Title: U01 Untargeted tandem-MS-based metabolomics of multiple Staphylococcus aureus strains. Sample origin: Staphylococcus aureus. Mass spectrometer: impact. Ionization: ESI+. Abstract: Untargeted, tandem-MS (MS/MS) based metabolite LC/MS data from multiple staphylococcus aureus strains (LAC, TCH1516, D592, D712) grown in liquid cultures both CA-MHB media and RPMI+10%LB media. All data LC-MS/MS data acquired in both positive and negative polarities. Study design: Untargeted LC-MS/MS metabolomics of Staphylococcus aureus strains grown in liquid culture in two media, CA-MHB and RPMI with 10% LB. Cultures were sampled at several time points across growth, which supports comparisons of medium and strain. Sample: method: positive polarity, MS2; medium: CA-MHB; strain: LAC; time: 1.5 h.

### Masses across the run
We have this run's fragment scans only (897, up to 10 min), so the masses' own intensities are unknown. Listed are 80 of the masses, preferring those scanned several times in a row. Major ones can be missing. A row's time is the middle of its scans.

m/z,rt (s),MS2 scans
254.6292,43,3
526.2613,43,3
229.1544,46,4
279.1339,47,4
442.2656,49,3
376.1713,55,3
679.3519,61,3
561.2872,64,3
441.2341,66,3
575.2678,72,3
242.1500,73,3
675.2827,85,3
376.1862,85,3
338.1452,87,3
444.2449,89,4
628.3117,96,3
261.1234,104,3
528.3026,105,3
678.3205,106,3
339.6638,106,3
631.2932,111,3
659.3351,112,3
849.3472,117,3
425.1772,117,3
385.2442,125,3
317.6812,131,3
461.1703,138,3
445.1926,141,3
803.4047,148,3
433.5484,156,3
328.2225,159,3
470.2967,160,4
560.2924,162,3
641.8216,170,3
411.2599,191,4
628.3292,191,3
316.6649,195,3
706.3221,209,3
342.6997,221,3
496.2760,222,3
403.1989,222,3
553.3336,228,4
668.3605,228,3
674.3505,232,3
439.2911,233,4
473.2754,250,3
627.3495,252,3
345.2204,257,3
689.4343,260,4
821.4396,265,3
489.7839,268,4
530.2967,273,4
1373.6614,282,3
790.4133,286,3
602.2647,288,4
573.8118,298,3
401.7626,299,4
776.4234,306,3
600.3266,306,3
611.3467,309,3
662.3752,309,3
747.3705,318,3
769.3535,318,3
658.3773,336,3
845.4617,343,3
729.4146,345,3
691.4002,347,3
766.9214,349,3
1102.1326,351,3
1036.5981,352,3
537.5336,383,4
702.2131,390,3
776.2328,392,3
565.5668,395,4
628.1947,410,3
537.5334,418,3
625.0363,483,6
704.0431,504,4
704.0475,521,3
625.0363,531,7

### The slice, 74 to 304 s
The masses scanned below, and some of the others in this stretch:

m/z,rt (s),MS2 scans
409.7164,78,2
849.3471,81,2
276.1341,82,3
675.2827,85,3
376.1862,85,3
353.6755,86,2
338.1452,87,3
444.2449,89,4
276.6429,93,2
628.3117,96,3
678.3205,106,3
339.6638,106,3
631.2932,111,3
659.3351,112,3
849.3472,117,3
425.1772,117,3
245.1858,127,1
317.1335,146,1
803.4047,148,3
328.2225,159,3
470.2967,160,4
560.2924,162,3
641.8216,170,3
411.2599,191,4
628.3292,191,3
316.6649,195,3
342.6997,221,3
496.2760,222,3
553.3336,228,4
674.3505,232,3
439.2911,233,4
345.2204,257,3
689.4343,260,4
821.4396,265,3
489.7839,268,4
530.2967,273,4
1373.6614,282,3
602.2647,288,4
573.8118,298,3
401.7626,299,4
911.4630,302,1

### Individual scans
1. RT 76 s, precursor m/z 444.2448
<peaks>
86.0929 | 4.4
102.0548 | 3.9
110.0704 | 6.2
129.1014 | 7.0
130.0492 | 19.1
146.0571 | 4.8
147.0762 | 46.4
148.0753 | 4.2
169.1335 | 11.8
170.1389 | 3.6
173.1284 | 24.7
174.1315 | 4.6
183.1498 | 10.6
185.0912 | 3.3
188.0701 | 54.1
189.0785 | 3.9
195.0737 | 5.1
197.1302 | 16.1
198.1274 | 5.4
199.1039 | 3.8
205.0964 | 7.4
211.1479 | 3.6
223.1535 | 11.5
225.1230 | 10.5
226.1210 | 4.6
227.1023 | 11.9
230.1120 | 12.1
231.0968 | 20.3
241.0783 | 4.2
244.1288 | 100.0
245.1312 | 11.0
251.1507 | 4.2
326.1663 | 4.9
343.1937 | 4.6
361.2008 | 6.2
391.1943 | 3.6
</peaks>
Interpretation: Fragments: 188.0701 C11H10NO2+, 147.0762 C5H11N2O3+. Tentative composition C19H34N5O7+. (p = 0.56)

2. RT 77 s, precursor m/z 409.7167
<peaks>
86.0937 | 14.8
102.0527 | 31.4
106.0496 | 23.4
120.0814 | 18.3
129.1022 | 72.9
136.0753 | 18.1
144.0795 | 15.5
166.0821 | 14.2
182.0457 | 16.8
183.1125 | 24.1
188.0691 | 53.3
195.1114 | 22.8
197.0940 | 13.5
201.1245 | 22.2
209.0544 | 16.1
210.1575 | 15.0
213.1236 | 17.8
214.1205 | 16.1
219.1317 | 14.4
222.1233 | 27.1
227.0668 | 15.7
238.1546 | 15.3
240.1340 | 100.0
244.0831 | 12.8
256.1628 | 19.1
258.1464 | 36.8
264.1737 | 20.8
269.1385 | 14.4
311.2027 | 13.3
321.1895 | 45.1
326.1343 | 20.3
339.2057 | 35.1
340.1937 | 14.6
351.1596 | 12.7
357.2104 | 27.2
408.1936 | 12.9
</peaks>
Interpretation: Small ions: 144.0795 C10H10N+, 129.1022 C6H13N2O+, 106.0496 C3H8NO3+.

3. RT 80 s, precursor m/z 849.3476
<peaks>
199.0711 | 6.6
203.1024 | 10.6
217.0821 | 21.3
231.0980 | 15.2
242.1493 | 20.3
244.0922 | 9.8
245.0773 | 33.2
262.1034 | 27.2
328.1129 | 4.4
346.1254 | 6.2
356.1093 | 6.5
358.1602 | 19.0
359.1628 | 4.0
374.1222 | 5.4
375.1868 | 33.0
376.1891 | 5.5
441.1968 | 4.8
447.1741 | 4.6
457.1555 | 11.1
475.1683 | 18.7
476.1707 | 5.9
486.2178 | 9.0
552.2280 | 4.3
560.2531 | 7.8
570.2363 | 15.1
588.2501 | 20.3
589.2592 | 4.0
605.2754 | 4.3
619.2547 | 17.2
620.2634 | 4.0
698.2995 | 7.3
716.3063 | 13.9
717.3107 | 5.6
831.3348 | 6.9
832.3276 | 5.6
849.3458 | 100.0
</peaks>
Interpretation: Precursor loses H2O to 831.3348. Tentative composition C33H53N8O18+. (p = 0.67)

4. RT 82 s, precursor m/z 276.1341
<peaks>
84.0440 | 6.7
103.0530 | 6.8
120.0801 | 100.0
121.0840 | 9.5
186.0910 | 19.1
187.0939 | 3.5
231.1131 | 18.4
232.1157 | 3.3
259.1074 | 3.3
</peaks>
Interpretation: Precursor loses CH3NO to 231.1131. [M+H]+ of C14H17N3O3; a weak lead is Cyclo(S-Phe-S-Gln), NC(=O)CCC1NC(=O)C(Cc2ccccc2)NC1=O or something close to it. (p = 0.66) Class: Carboxylic acids and derivatives.

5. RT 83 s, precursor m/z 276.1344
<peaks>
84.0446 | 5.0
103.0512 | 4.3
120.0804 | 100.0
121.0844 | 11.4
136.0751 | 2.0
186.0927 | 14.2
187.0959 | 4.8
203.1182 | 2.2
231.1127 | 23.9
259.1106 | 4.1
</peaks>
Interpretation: Precursor loses CH3NO to 231.1127. [M+H]+ of C14H17N3O3; a weak lead is Cyclo(S-Phe-S-Gln), NC(=O)CCC1NC(=O)C(Cc2ccccc2)NC1=O or something close to it. (p = 0.66) Class: Carboxylic acids and derivatives.

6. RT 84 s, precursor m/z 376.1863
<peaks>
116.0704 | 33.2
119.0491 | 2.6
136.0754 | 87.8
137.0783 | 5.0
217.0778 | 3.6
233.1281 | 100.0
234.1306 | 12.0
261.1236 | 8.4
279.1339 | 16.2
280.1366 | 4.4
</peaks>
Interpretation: [M+H]+ of C19H25N3O5; a weak lead is Pro-Tyr-Pro, O=C(NC(Cc1ccc(O)cc1)C(=O)N1CCCC1C(=O)O)C1CCCN1 or something close to it. (p = 0.64) Class: Polypeptides.

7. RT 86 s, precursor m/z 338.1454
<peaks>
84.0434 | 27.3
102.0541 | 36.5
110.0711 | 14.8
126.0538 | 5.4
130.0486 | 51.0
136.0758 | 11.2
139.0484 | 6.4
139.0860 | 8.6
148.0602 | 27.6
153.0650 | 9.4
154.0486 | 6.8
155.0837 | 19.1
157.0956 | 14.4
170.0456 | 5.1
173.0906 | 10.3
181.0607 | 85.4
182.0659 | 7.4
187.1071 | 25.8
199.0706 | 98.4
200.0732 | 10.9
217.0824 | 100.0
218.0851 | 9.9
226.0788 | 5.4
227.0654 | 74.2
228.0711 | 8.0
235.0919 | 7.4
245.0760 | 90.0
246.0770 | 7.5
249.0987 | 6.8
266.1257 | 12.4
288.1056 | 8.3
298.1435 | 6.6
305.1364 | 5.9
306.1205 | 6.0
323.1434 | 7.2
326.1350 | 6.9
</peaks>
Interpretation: Small ions: 136.0758 C8H10NO+, 102.0541 C4H8NO2+.

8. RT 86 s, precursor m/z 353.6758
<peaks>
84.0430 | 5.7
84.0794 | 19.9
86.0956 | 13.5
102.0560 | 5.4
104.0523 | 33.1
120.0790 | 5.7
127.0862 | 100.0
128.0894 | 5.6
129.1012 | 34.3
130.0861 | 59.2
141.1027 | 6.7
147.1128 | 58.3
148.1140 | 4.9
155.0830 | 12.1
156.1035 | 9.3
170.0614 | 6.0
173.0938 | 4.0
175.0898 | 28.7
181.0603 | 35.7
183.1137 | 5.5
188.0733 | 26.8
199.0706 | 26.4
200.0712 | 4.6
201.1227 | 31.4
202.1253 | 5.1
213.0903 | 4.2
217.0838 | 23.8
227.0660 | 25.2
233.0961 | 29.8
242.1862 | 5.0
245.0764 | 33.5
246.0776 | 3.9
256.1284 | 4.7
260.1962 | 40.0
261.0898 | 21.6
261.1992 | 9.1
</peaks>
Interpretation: Small ions: 86.0956 C5H12N+, 84.0794 C5H10N+. Often a marker: 84.0794 (lysine or pipecolate immonium); isomers are possible.

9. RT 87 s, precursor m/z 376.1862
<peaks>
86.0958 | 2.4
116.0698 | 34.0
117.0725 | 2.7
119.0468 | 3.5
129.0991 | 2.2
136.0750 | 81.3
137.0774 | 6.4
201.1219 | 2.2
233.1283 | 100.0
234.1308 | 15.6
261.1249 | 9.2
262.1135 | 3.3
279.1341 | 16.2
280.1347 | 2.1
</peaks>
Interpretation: [M+H]+ of C19H25N3O5; a weak lead is Pro-Tyr-Pro, O=C(NC(Cc1ccc(O)cc1)C(=O)N1CCCC1C(=O)O)C1CCCN1 or something close to it. (p = 0.64) Class: Polypeptides.

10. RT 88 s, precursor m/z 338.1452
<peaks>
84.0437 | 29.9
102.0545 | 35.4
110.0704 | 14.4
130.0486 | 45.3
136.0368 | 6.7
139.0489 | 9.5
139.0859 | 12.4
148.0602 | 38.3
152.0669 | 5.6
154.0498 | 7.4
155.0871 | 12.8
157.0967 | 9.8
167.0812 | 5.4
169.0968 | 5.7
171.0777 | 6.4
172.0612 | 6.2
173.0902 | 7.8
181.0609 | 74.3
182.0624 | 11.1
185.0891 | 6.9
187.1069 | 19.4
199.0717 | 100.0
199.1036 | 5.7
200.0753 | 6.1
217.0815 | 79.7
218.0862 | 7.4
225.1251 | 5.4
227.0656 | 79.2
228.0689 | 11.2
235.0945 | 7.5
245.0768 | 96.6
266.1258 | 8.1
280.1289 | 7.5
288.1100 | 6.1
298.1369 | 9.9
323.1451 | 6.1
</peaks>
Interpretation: Small ions: 102.0545 C4H8NO2+, 84.0437 C4H6NO+. Often a marker: 84.0437 (glutamate or glutamine fragment); isomers are possible.

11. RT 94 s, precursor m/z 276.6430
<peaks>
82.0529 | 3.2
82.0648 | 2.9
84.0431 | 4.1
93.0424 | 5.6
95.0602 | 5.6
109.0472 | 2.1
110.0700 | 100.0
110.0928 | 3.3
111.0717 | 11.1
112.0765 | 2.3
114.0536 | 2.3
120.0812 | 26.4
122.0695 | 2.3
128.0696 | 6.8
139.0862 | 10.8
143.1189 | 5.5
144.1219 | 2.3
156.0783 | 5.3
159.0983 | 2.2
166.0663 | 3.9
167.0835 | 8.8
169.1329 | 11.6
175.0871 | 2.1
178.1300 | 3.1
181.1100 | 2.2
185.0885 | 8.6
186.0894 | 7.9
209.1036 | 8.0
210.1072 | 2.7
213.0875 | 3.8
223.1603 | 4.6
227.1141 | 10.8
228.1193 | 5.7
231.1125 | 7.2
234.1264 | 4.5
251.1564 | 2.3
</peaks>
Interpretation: Unassigned.

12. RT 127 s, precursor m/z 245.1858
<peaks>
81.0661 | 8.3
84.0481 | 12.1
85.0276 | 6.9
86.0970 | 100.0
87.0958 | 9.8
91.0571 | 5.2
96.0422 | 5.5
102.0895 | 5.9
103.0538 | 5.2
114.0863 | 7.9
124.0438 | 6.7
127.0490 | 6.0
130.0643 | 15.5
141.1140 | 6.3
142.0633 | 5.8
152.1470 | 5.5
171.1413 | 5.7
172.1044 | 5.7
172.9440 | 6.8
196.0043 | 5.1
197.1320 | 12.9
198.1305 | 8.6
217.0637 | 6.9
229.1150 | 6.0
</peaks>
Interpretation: Peaks explained: 130.0643 C9H8N+, 127.0490 C5H7N2O2+, 86.0970 C5H12N+, 85.0276 C4H5O2+. Likely formula C12H24N2O3 ([M+H]+, ion C12H25N2O3+). (p = 0.91). Class: Carboxylic acids and derivatives.
Structure candidates for C12H24N2O3 [M+H]+, most likely first:
- Leucylleucine, CC(C)CC(N)C(=O)NC(CC(C)C)C(=O)O: 16%
- H-Leu-Ile-OH, CCC(C)C(NC(=O)C(N)CC(C)C)C(=O)O: 4%
- something else: 80%

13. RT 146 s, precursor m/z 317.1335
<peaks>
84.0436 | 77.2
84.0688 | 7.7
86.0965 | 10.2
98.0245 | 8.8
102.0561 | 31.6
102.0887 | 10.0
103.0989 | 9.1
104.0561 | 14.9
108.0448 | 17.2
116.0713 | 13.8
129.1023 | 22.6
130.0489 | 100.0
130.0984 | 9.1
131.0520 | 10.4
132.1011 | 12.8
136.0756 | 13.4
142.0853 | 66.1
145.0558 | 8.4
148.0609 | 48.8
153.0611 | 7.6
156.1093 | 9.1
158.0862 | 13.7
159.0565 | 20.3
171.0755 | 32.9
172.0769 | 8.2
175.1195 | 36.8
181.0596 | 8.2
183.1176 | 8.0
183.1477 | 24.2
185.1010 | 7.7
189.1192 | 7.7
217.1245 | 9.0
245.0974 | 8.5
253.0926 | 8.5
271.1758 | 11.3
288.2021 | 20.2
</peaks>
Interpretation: Likely formula C13H20N2O7 ([M+H]+, ion C13H21N2O7+). (p = 0.94) Class: Carboxylic acids and derivatives.

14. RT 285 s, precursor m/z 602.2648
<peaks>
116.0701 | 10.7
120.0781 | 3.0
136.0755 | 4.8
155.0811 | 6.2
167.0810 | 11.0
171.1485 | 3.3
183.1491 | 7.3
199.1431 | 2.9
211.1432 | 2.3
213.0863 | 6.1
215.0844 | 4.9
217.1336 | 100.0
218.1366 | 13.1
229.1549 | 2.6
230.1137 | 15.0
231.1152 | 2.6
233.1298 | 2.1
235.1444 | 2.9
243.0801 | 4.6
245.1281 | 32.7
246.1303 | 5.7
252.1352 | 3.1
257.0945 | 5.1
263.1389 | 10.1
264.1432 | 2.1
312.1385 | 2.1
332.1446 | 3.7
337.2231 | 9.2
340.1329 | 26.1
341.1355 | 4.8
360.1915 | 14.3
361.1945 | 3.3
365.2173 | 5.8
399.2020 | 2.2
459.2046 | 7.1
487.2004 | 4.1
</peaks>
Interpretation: Likely formula C29H39N5O7S ([M+H]+, ion C29H40N5O7S+). (p = 0.95).
Structure candidates for C29H39N5O7S [M+H]+, most likely first:
- CSCCC(NC(=O)C1CCC(=O)N1)C(=O)N1CCCC1C(=O)NC(Cc1ccccc1)C(=O)N1CCCC1C(=O)O (in silico): 22%
- something else: 78%

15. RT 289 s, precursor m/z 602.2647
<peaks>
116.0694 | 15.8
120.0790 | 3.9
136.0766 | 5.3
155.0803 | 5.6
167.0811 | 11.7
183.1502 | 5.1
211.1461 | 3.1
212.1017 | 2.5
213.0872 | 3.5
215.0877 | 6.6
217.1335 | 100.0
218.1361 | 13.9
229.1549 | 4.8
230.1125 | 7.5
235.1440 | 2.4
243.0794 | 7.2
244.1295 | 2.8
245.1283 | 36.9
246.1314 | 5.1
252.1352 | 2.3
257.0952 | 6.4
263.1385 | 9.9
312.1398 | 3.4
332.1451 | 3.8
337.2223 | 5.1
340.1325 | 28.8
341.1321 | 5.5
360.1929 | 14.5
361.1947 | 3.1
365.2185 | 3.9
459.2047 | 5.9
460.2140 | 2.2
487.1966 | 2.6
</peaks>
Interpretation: Likely formula C29H39N5O7S ([M+H]+, ion C29H40N5O7S+). (p = 0.96).
Structure candidates for C29H39N5O7S [M+H]+, most likely first:
- CSCCC(NC(=O)C1CCC(=O)N1)C(=O)N1CCCC1C(=O)NC(Cc1ccccc1)C(=O)N1CCCC1C(=O)O (in silico): 22%
- something else: 78%

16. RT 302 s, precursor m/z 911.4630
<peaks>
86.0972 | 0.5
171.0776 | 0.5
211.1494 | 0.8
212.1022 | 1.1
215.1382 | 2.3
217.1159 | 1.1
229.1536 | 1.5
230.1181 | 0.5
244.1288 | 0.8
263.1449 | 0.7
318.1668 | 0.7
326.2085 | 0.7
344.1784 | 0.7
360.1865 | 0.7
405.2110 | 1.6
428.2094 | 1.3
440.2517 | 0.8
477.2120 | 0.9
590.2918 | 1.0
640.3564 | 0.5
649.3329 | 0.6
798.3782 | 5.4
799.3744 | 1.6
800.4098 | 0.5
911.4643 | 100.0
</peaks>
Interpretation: Likely formula C46H64N8O10 ([M+Na]+, ion C46H64N8NaO10+). (p = 0.90) Class: Carboxylic acids and derivatives. This ion alone may not settle the call.

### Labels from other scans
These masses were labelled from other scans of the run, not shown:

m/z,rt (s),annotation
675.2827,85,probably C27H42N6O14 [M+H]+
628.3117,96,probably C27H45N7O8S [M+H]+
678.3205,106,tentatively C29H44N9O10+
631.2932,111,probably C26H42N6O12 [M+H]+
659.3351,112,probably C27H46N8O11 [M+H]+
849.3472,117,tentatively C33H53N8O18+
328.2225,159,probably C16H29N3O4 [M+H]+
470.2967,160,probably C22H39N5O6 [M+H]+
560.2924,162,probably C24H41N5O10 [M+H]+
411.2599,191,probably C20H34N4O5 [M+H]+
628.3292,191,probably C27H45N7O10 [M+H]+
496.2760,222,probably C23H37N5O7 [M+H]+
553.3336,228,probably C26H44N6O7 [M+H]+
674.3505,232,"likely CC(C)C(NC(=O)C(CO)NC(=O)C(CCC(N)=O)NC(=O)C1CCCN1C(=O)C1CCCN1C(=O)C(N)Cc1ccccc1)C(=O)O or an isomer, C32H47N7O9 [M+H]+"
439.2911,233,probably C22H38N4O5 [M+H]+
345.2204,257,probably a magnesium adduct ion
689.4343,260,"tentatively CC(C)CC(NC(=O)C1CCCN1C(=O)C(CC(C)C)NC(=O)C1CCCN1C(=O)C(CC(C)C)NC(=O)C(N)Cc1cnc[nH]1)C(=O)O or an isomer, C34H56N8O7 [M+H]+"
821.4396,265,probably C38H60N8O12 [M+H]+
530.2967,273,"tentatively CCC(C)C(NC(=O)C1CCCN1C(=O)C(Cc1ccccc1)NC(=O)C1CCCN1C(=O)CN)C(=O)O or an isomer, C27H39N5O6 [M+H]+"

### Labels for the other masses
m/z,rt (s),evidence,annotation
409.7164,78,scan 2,unknown
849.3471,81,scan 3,tentatively C33H53N8O18+
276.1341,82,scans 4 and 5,"tentatively Cyclo(S-Phe-S-Gln) or an isomer, C14H17N3O3 [M+H]+"
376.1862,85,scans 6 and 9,"tentatively Pro-Tyr-Pro or an isomer, C19H25N3O5 [M+H]+"
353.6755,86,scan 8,unknown
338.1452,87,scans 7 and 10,unknown
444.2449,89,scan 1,tentatively C19H34N5O7+
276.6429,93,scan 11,unknown
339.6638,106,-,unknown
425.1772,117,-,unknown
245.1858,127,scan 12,probably C12H24N2O3 [M+H]+
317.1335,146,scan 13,probably C13H20N2O7 [M+H]+
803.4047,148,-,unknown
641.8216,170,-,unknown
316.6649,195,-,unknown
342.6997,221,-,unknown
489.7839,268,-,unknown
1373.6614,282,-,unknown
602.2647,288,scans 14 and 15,probably C29H39N5O7S [M+H]+
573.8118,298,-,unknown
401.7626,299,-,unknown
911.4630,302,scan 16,probably C46H64N8O10 [M+Na]+